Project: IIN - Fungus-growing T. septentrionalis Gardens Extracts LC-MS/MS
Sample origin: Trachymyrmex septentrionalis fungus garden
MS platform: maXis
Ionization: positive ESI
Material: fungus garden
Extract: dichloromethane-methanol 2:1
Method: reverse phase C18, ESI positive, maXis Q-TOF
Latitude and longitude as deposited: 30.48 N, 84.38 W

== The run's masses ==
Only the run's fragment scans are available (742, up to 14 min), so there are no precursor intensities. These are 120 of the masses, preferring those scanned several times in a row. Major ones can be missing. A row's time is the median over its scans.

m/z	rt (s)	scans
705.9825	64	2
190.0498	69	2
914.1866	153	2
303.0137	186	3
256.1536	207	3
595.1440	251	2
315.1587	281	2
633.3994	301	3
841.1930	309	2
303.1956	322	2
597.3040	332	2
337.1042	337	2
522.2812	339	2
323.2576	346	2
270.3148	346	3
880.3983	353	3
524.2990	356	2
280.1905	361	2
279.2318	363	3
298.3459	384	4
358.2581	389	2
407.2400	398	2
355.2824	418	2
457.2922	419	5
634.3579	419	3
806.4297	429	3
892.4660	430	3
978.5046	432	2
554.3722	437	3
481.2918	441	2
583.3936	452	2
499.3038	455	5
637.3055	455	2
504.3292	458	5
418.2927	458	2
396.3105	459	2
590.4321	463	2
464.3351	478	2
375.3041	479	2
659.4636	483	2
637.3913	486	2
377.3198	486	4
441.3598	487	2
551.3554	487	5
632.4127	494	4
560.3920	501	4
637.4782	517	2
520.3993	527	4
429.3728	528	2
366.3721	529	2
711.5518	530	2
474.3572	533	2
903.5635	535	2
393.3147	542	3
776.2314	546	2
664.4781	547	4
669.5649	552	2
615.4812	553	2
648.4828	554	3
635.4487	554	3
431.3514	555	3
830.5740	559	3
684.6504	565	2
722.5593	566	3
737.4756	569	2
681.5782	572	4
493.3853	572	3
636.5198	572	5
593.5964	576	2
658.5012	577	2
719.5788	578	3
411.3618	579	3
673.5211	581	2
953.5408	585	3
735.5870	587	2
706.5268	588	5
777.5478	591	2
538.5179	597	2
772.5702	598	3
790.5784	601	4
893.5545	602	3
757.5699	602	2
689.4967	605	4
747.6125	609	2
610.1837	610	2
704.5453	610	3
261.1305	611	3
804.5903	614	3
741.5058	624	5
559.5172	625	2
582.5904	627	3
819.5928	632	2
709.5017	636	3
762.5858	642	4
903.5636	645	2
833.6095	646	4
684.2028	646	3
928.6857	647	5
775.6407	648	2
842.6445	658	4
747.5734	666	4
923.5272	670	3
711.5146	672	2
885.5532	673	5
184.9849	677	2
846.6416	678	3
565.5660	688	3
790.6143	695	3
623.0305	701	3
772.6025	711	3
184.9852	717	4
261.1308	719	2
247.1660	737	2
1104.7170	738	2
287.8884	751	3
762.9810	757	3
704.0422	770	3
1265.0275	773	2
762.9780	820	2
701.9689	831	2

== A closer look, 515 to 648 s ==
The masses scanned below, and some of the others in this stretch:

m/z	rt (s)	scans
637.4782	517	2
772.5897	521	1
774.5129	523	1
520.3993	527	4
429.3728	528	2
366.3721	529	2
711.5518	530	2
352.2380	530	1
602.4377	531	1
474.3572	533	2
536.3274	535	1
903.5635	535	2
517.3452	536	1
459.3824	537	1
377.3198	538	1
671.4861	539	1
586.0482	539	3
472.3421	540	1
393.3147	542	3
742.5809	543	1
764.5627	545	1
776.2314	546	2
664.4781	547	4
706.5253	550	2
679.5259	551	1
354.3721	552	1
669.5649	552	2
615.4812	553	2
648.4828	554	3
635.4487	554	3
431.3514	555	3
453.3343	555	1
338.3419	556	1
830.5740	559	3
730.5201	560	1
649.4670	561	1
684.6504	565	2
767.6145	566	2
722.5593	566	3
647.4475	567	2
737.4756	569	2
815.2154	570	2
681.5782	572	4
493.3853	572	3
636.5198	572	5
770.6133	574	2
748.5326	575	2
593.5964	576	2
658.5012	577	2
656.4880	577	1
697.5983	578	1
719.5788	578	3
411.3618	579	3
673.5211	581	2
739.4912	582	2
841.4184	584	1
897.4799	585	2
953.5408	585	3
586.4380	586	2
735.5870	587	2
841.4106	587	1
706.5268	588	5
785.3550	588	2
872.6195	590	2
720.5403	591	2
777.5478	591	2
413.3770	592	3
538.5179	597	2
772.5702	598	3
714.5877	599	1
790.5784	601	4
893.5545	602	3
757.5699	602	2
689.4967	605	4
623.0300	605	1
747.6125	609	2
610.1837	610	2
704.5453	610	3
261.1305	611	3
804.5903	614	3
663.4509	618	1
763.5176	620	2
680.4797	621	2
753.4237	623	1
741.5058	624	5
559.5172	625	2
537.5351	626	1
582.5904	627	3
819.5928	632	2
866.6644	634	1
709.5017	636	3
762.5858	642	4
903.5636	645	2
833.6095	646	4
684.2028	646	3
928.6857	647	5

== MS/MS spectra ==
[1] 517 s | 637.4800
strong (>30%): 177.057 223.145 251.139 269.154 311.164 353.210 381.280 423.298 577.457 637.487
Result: Ion formula probably C39H66NaO5+. This ion alone may not settle the call.
Assigned peaks:
  251.139: C16H20NaO+
  269.154: C18H21O2+
  311.164: C20H23O3+
  353.210: C21H30NaO3+
  381.280: C26H37O2+
  577.457: C37H62NaO3+ loss of C2H4O2
  637.487: C39H66NaO5+ (precursor)

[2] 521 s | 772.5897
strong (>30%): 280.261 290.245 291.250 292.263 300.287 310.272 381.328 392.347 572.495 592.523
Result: Tentatively the lipid HexCer 37:2;O4 (C43H81NO10, [M+H]+).
Assigned peaks:
  280.261: C18H34NO+
  292.263: C19H34NO+
  300.287: C18H38NO2+
  310.272: C19H36NO2+

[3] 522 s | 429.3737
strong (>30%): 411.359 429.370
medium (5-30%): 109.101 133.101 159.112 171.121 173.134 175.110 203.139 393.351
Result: The ion is C29H49O2+.

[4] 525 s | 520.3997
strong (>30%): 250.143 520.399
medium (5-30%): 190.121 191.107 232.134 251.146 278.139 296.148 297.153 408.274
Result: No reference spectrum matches. Candidate ion formulas, none certain: C31H54NO5+, score 0.73. Under C31H54NO5+: fragment formulas: 408.274 C23H38NO5+, 296.148 C15H22NO5+, 278.139 C15H20NO4+, 250.143 C14H20NO3+, 232.134 C14H18NO2+, 191.107 C12H15O2+, 190.121 C12H16NO+.

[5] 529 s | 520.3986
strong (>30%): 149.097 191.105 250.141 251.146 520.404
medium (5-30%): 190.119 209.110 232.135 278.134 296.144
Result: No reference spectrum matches. No confident formula. Small ions: 149.097 C10H13O+.

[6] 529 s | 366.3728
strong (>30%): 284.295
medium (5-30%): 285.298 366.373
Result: [M+H]+ of C24H47NO; probably N-cyclohexyloctadecanamide, CCCCCCCCCCCCCCCCCC(=O)NC1CCCCC1 or a near isomer. Likely class: Fatty Acyls.
Assigned peaks:
  284.295: C18H38NO+ loss of C6H10
  366.373: C24H48NO+ (precursor)

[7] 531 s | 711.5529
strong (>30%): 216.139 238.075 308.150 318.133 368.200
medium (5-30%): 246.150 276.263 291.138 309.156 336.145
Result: Ion formula probably C41H76NO8+. The selected precursor is its M+1 isotope peak.

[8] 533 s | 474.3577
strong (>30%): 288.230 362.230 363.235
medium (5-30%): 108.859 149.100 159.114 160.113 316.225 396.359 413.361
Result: Ion formula probably C29H48NO4+.
Assigned peaks:
  160.113: C11H14N+
  316.225: C20H30NO2+ loss of C9H18O2
  362.230: C21H32NO4+ loss of C8H16

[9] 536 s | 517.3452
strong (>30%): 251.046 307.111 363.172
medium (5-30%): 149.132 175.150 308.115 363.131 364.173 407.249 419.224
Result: Ion C31H50O4P+, likely [M+H]+ of C31H49O4P; structure open. Likely class: Organic phosphoric acids and derivatives.
Possible structures for C31H49O4P [M+H]+ (probability):
  0.14 CC(C)OP(=O)(Oc1ccc(C(C)(C)C)cc1C(C)(C)C)Oc1ccc(C(C)(C)C)cc1C(C)(C)C (in silico)
  0.06 CCCOP(=O)(Oc1ccc(C(C)(C)C)cc1C(C)(C)C)Oc1ccc(C(C)(C)C)cc1C(C)(C)C (in silico)
  0.80 none of these
Assigned peaks:
  149.132: C11H17+
  251.046: C12H12O4P+
  307.111: C16H20O4P+
  363.172: C20H28O4P+ loss of C11H22

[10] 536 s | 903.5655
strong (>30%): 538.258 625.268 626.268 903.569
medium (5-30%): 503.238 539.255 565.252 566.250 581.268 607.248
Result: Ion formula probably C55H75N4O7+. This scan alone may not settle the call.
Possible structures for C55H74N4O7 [M+H]+ (probability):
  0.11 C=Cc1c(C)c2cc3nc(c4c5nc(cc6[nH]c(cc1[nH]2)c(C)c6CC)C(C)=C5C(=O)OC4(O)C(=O)OC)C(CCC(=O)OCC=C(C)CCCC(C)CCCC(C)CCCC(C)C)C3C
  0.04 C=Cc1c(C)c2cc3nc(c4c5nc(cc6[nH]c(cc1[nH]2)c(C)c6CC)C(C)=C5C1(O)OOC41C(=O)OC)C(CCC(=O)OCC=C(C)CCCC(C)CCCC(C)CCCC(C)C)C3C
  0.85 none of these
Assigned peaks:
  503.238: C31H35O6+
  566.250: C35H36NO6+
  581.268: C35H37N2O6+
  607.248: C36H35N2O7+
  625.268: C35H37N4O7+
  903.569: C55H75N4O7+ (precursor)

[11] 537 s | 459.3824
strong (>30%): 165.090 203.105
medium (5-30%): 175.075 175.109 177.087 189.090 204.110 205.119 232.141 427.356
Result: The ion is C30H51O3+.
Assigned peaks:
  165.090: C10H13O2+
  175.075: C11H11O2+
  189.090: C12H13O2+
  203.105: C13H15O2+
  427.356: C29H47O2+ loss of CH4O

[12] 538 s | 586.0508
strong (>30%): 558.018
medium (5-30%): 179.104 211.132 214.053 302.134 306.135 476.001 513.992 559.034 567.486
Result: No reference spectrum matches. No confident formula. Precursor loses C2H4 to 558.018.

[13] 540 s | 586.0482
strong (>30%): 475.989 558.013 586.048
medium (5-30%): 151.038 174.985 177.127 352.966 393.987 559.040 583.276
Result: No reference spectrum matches. No confident formula. Precursor loses HCN to 559.040.

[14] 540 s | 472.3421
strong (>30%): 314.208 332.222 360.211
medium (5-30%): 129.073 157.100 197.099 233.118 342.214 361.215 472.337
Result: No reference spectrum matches. No confident formula.

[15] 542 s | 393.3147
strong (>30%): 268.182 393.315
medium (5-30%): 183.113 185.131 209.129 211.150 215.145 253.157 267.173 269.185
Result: Ion formula probably C28H41O+. The call may need more than this one scan.
Possible structures for C28H40O [M+H]+ (probability):
  0.18 Ergosta-4,6,8(14),22-tetraen-3-one, CC(C)C(C)C=CC(C)C1CCC2=C3C=CC4=CC(=O)CCC4(C)C3CCC21C
  0.82 none of these
Assigned peaks:
  185.131: C14H17+
  253.157: C18H21O+ loss of C10H20
  267.173: C19H23O+ loss of C9H18
  393.315: C28H41O+ (precursor)

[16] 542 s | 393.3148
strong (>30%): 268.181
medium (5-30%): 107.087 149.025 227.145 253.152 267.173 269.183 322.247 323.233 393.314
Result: Ion formula probably C28H41O+. The call may need more than this one scan.
Assigned peaks:
  107.087: C8H11+
  267.173: C19H23O+ loss of C9H18
  393.314: C28H41O+ (precursor)

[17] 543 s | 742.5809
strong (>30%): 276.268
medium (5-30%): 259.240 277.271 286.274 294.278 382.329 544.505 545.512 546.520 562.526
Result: Lipid HexCer 36:2;O3 (C42H79NO9, [M+H]+); chains and positions are not fixed.
Assigned peaks:
  259.240: C19H31+
  276.268: C19H34N+
  286.274: C17H36NO2+
  294.278: C19H36NO+
  382.329: C23H44NO3+
  546.520: C36H68NO2+ loss of C6H12O7

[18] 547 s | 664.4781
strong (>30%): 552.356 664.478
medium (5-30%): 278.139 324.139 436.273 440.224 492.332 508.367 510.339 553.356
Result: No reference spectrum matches. Candidate ion formulas, none certain: C38H66NO8+, score 0.38.

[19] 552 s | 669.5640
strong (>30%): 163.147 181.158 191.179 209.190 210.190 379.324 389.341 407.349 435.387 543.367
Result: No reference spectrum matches. No confident formula.

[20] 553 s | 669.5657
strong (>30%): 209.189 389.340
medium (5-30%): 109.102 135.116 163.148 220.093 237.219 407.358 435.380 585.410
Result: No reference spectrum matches. No confident formula. Small ions: 163.148 C12H19+, 109.102 C8H13+.

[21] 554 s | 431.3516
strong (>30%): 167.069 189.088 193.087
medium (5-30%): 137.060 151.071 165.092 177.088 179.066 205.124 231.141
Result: Ion formula probably C28H47O3+.
Assigned peaks:
  137.060: C8H9O2+
  165.092: C10H13O2+
  167.069: C9H11O3+
  193.087: C11H13O3+
  205.124: C13H17O2+

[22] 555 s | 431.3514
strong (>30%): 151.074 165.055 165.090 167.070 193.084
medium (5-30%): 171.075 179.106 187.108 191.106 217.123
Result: Ion formula probably C28H47O3+.
Possible structures for C28H46O3 [M+H]+ (probability):
  0.11 CC1=C(C)C2=C(CCC(C)(CCCC(C)CCCC(C)CCCC(C)C)O2)C(=O)C1=O
  0.06 CC(=CCC1=C(O)C(C)=C(C)C(=O)C1=O)CCCC(C)CCCC(C)CCCC(C)C
  0.05 Cc1c(O)cc2c(c1C)OC(C)(CCCC(C)CCCC(C)CCCC(C)C)CC2=O
  0.03 Cc1c(O)cc2c(c1C=O)OC(C)(CCCC(C)CCCC(C)CCCC(C)C)CC2
  0.75 none of these
Assigned peaks:
  151.074: C9H11O2+
  165.055: C9H9O3+
  165.090: C10H13O2+
  167.070: C9H11O3+
  179.106: C11H15O2+
  191.106: C12H15O2+
  217.123: C14H17O2+

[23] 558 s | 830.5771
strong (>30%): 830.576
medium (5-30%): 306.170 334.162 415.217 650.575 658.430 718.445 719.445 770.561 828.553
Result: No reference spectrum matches. No confident formula. Precursor loses C2H4O2 to 770.561.

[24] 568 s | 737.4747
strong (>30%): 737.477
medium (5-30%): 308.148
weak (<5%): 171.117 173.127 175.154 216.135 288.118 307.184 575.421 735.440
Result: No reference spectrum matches. No confident formula. Precursor loses C6H10O5 to 575.421. Small ions: 171.117 C13H15+.

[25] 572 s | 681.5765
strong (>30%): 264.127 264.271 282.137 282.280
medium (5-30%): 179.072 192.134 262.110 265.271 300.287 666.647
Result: Ion formula probably C40H77N2O6+. This scan alone may not settle the call.

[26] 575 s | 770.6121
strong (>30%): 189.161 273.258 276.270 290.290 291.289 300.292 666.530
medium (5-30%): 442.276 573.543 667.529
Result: Ion formula probably C44H84NO9+.

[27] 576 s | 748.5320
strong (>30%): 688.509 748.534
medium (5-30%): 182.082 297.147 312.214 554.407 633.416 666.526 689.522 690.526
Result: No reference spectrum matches. No confident formula. Precursor loses C2H4O2 to 688.509.

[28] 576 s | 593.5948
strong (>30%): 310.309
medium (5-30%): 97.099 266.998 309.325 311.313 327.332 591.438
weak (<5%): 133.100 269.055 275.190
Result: Ion C38H77N2O2+, likely [M+H]+ of C38H76N2O2; structure open. This scan alone may not settle the call.
Possible structures for C38H76N2O2 [M+H]+ (probability):
  0.31 CCCCCCCCCCCCCCCCCC(=O)NCCNC(=O)CCCCCCCCCCCCCCCCC
  0.05 CC(C)CCCCCCCCCCCCCCC(=O)NCCNC(=O)CCCCCCCCCCCCCCC(C)C
  0.64 none of these
Assigned peaks:
  133.100: C10H13+
  309.325: C20H41N2+
  310.309: C20H40NO+

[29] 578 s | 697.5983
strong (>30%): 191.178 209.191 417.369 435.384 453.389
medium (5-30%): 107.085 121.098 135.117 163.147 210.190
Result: Ion formula probably C42H81O7+.
Assigned peaks:
  107.085: C8H11+
  135.117: C10H15+
  163.147: C12H19+
  191.178: C14H23+
  209.191: C14H25O+
  435.384: C28H51O3+

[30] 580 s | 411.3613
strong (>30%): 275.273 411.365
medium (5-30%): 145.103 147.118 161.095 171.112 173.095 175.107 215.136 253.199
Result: Ion formula probably C29H47O+.

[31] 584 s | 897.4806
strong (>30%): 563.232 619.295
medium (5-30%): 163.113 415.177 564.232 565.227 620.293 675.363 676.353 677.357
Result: Ion formula probably C53H69O12+.
Possible structures for C53H68O12 [M+H]+ (probability):
  0.14 CC(C)(C)c1cc(CCC(=O)OCC(COC(=O)CCc2ccc(O)cc2)(COC(=O)CCc2ccc(O)cc2)COC(=O)CCc2cc(C(C)(C)C)c(O)c(C(C)(C)C)c2)ccc1O (in silico)
  0.86 none of these
Assigned peaks:
  163.113: C11H15O+
  415.177: C23H27O7+
  563.232: C32H35O9+
  565.227: C28H37O12+
  619.295: C36H43O9+
  675.363: C44H51O6+
  677.357: C36H53O12+

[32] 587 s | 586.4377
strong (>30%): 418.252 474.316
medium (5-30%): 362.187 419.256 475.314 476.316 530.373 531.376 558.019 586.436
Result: Ion C36H61NO3P+, likely [M+H]+ of C36H60NO3P; structure open. Likely class: Benzene and substituted derivatives.
Possible structures for C36H60NO3P [M+H]+ (probability):
  0.11 CCCCN(CCCC)P(=O)(Oc1ccc(C(C)(C)C)cc1C(C)(C)C)Oc1ccc(C(C)(C)C)cc1C(C)(C)C (in silico)
  0.03 CC(C)(C)c1cc(C(C)(C)C)c(OP(N)(=O)Oc2c(C(C)(C)C)cc(C(C)(C)C)cc2C(C)(C)C)c(C(C)(C)C)c1 (in silico)
  0.86 none of these
Assigned peaks:
  362.187: C20H29NO3P+
  418.252: C24H37NO3P+ loss of C12H24
  474.316: C28H45NO3P+ loss of C8H16
  530.373: C32H53NO3P+ loss of C4H8
  586.436: C36H61NO3P+ (precursor)

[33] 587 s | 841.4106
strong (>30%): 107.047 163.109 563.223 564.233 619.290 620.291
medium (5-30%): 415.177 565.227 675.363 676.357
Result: Tentatively CC(C)(C)c1cc(CCC(=O)OCC(COC(=O)CCc2ccc(O)cc2)(COC(=O)CCc2ccc(O)cc2)COC(=O)CCc2ccc(O)cc2)cc(C(C)(C)C)c1O (C49H60O12, [M+H]+). Likely class: Carboxylic acids and derivatives.
Possible structures for C49H60O12 [M+H]+ (probability):
  0.60 CC(C)(C)c1cc(CCC(=O)OCC(COC(=O)CCc2ccc(O)cc2)(COC(=O)CCc2ccc(O)cc2)COC(=O)CCc2ccc(O)cc2)cc(C(C)(C)C)c1O
  0.40 none of these
Assigned peaks:
  415.177: C23H27O7+
  563.223: C32H35O9+
  619.290: C36H43O9+
  675.363: C44H51O6+ loss of C5H10O6

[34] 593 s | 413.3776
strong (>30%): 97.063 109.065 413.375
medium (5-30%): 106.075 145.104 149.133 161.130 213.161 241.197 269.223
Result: The ion is C29H49O+. Likely class: Steroids and steroid derivatives.
Possible structures for C29H48O [M+H]+ (probability):
  0.10 CCC1CC2=CC(=O)CCC2(C)C2CCC3(C)C(C(C)CCCC(C)C)CCC3C12
  0.07 CC(C)CCCC(C)C1CCC2C3C(CCC12C)C1(C)CCC(=O)C=C1CC3(C)C
  0.83 none of these
Assigned peaks:
  109.065: C7H9O+
  149.133: C11H17+
  241.197: C18H25+ loss of C11H24O
  413.375: C29H49O+ (precursor)

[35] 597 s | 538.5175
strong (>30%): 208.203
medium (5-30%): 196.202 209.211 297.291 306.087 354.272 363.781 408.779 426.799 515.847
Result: Ion formula probably C34H68NO3+. Much of the strong signal is not assigned to this ion.

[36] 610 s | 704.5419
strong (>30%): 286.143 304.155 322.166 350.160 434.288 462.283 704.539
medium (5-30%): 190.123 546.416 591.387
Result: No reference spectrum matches. Candidate ion formulas, none certain: C42H74NO7+, score 0.35.

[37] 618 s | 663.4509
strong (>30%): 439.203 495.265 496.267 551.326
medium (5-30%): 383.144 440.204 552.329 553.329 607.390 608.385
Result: [M+H]+ of C42H63O4P, probably Tris(2,4-di-tert-butylphenyl)phosphate, CC(C)(C)c1ccc(OP(=O)(Oc2ccc(C(C)(C)C)cc2C(C)(C)C)Oc2ccc(C(C)(C)C)cc2C(C)(C)C)c(C(C)(C)C)c1. Likely class: Organic phosphoric acids and derivatives.
Possible structures for C42H63O4P [M+H]+ (probability):
  0.82 Tris(2,4-di-tert-butylphenyl)phosphate, CC(C)(C)c1ccc(OP(=O)(Oc2ccc(C(C)(C)C)cc2C(C)(C)C)Oc2ccc(C(C)(C)C)cc2C(C)(C)C)c(C(C)(C)C)c1
  0.18 none of these
Assigned peaks:
  439.203: C26H32O4P+
  495.265: C30H40O4P+ loss of C12H24
  551.326: C34H48O4P+ loss of C8H16
  607.390: C38H56O4P+ loss of C4H8

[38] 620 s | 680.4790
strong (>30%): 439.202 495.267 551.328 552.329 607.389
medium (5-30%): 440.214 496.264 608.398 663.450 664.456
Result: Comes out with scan 37, and together they fit one molecule, C42H63O4P, as [M+H]+ there and [M+NH4]+ here. So this ion is probably C42H67NO4P+.
Assigned peaks:
  439.202: C26H32O4P+
  495.267: C30H40O4P+ loss of C12H27N
  496.264: C29H39NO4P+ loss of C13H28
  551.328: C34H48O4P+ loss of C8H19N
  607.389: C38H56O4P+ loss of C4H11N
  663.450: C42H64O4P+ loss of NH3

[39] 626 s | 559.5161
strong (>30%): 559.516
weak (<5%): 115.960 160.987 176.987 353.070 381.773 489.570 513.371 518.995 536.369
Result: Ion formula probably C34H68N2NaO2+. This ion alone may not settle the call.

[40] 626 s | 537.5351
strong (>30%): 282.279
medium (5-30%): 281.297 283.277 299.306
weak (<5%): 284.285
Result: Tentatively N-[2-(hexadecanoylamino)ethyl]hexadecanamide, CCCCCCCCCCCCCCCC(=O)NCCNC(=O)CCCCCCCCCCCCCCC or a related isomer (C34H68N2O2, [M+H]+). Likely class: Fatty Acyls. This scan alone may not settle the call.
Assigned peaks:
  281.297: C18H37N2+
  282.279: C18H36NO+
  299.306: C18H39N2O+

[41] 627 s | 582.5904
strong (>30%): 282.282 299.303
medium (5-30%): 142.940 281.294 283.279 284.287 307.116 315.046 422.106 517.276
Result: Ion formula probably C36H76N3O2+. This scan alone may not settle the call.

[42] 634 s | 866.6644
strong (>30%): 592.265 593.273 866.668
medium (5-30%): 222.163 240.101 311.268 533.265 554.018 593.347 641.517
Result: Ion formula probably C48H93NNaO10+. This ion alone may not settle the call. Much of the strong signal is not assigned to this ion.

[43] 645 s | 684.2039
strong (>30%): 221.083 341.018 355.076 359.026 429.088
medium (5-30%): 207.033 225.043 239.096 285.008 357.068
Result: Likely siloxane background ion. This scan alone may not settle the call.

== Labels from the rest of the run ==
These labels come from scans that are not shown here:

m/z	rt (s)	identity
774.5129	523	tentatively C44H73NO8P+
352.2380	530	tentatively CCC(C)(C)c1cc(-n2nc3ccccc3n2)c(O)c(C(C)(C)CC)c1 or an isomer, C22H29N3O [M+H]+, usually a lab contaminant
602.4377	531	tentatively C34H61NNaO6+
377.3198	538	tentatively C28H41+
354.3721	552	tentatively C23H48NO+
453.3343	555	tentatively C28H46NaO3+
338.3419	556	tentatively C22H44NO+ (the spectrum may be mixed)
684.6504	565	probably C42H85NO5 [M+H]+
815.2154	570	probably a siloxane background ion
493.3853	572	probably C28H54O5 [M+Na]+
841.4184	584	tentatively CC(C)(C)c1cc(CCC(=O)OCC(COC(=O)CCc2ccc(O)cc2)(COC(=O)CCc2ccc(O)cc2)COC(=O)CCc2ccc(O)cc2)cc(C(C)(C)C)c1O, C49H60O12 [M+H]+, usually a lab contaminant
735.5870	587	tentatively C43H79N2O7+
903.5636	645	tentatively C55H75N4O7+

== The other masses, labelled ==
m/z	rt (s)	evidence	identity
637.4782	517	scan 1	tentatively C39H66NaO5+
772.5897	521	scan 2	tentatively HexCer 37:2;O4, C43H81NO10 [M+H]+
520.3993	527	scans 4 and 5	not assigned
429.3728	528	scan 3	probably C29H49O2+
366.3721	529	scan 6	likely N-cyclohexyloctadecanamide or an isomer, C24H47NO [M+H]+, usually a lab contaminant
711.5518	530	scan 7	perhaps an isotope peak of C41H76NO8+
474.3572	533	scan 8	tentatively C29H48NO4+
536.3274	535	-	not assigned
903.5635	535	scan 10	tentatively C55H75N4O7+
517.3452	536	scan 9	probably C31H49O4P [M+H]+
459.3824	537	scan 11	C30H51O3+
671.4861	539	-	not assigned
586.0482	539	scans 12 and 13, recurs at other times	not assigned (perhaps background, or a peak's tail)
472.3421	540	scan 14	not assigned
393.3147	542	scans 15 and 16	tentatively C28H41O+
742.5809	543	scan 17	HexCer 36:2;O3, C42H79NO9 [M+H]+
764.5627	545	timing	probably [M+Na]+ of the molecule that gives 742.5809 (HexCer 36:2;O3)
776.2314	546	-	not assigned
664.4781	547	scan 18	not assigned
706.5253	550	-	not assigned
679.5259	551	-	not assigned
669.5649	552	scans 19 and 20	not assigned
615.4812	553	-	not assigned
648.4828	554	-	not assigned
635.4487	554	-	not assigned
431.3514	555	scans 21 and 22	tentatively C28H47O3+
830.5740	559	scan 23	not assigned
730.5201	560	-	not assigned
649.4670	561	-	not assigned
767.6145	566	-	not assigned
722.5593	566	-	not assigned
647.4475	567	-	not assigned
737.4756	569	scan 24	not assigned
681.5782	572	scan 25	tentatively C40H77N2O6+
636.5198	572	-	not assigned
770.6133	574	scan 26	tentatively C44H84NO9+
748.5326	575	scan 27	not assigned
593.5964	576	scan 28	probably C38H76N2O2 [M+H]+
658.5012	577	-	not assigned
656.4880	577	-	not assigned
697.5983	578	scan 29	tentatively C42H81O7+
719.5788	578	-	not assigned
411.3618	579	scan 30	tentatively C29H47O+
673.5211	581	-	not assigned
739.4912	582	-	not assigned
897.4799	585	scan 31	tentatively C53H69O12+
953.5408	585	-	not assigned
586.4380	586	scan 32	probably C36H60NO3P [M+H]+
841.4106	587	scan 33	tentatively CC(C)(C)c1cc(CCC(=O)OCC(COC(=O)CCc2ccc(O)cc2)(COC(=O)CCc2ccc(O)cc2)COC(=O)CCc2ccc(O)cc2)cc(C(C)(C)C)c1O, C49H60O12 [M+H]+, usually a lab contaminant
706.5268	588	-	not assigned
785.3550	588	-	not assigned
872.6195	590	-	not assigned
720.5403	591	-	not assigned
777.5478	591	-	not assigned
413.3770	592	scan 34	C29H49O+
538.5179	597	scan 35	tentatively C34H68NO3+ (the spectrum may be mixed)
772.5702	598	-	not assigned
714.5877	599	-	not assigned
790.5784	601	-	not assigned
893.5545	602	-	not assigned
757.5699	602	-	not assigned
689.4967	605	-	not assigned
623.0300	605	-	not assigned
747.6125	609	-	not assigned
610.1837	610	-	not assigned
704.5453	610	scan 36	not assigned
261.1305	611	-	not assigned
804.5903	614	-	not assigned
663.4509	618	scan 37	likely Tris(2,4-di-tert-butylphenyl)phosphate, C42H63O4P [M+H]+, usually a lab contaminant
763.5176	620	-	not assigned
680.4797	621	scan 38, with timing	probably [M+NH4]+ of the molecule that gives 663.4509 (likely Tris(2,4-di-tert-butylphenyl)phosphate), usually a lab contaminant
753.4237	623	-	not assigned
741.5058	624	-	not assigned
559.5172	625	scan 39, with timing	probably [M+Na]+ of the molecule that gives 537.5351 (tentatively N-[2-(hexadecanoylamino)ethyl]hexadecanamide or an isomer), usually a lab contaminant
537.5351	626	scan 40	tentatively N-[2-(hexadecanoylamino)ethyl]hexadecanamide or an isomer, C34H68N2O2 [M+H]+, usually a lab contaminant
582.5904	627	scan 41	tentatively C36H76N3O2+
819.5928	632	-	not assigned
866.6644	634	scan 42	tentatively C48H93NNaO10+ (the spectrum may be mixed)
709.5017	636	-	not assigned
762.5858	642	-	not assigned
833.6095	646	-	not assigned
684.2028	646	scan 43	probably a siloxane background ion
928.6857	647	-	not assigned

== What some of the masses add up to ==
- At 543 s, 2 masses probably come from one molecule, HexCer 36:2;O3 (C42H79NO9): 742.5809 [M+H]+ and 764.5627 [M+Na]+.
- At 618 s, 2 masses probably come from one molecule, likely Tris(2,4-di-tert-butylphenyl)phosphate (C42H63O4P), usually a lab contaminant: 663.4509 [M+H]+ and 680.4797 [M+NH4]+.
- At 626 s, 2 masses probably come from one molecule, tentatively N-[2-(hexadecanoylamino)ethyl]hexadecanamide or an isomer (C34H68N2O2), usually a lab contaminant: 537.5351 [M+H]+ and 559.5172 [M+Na]+.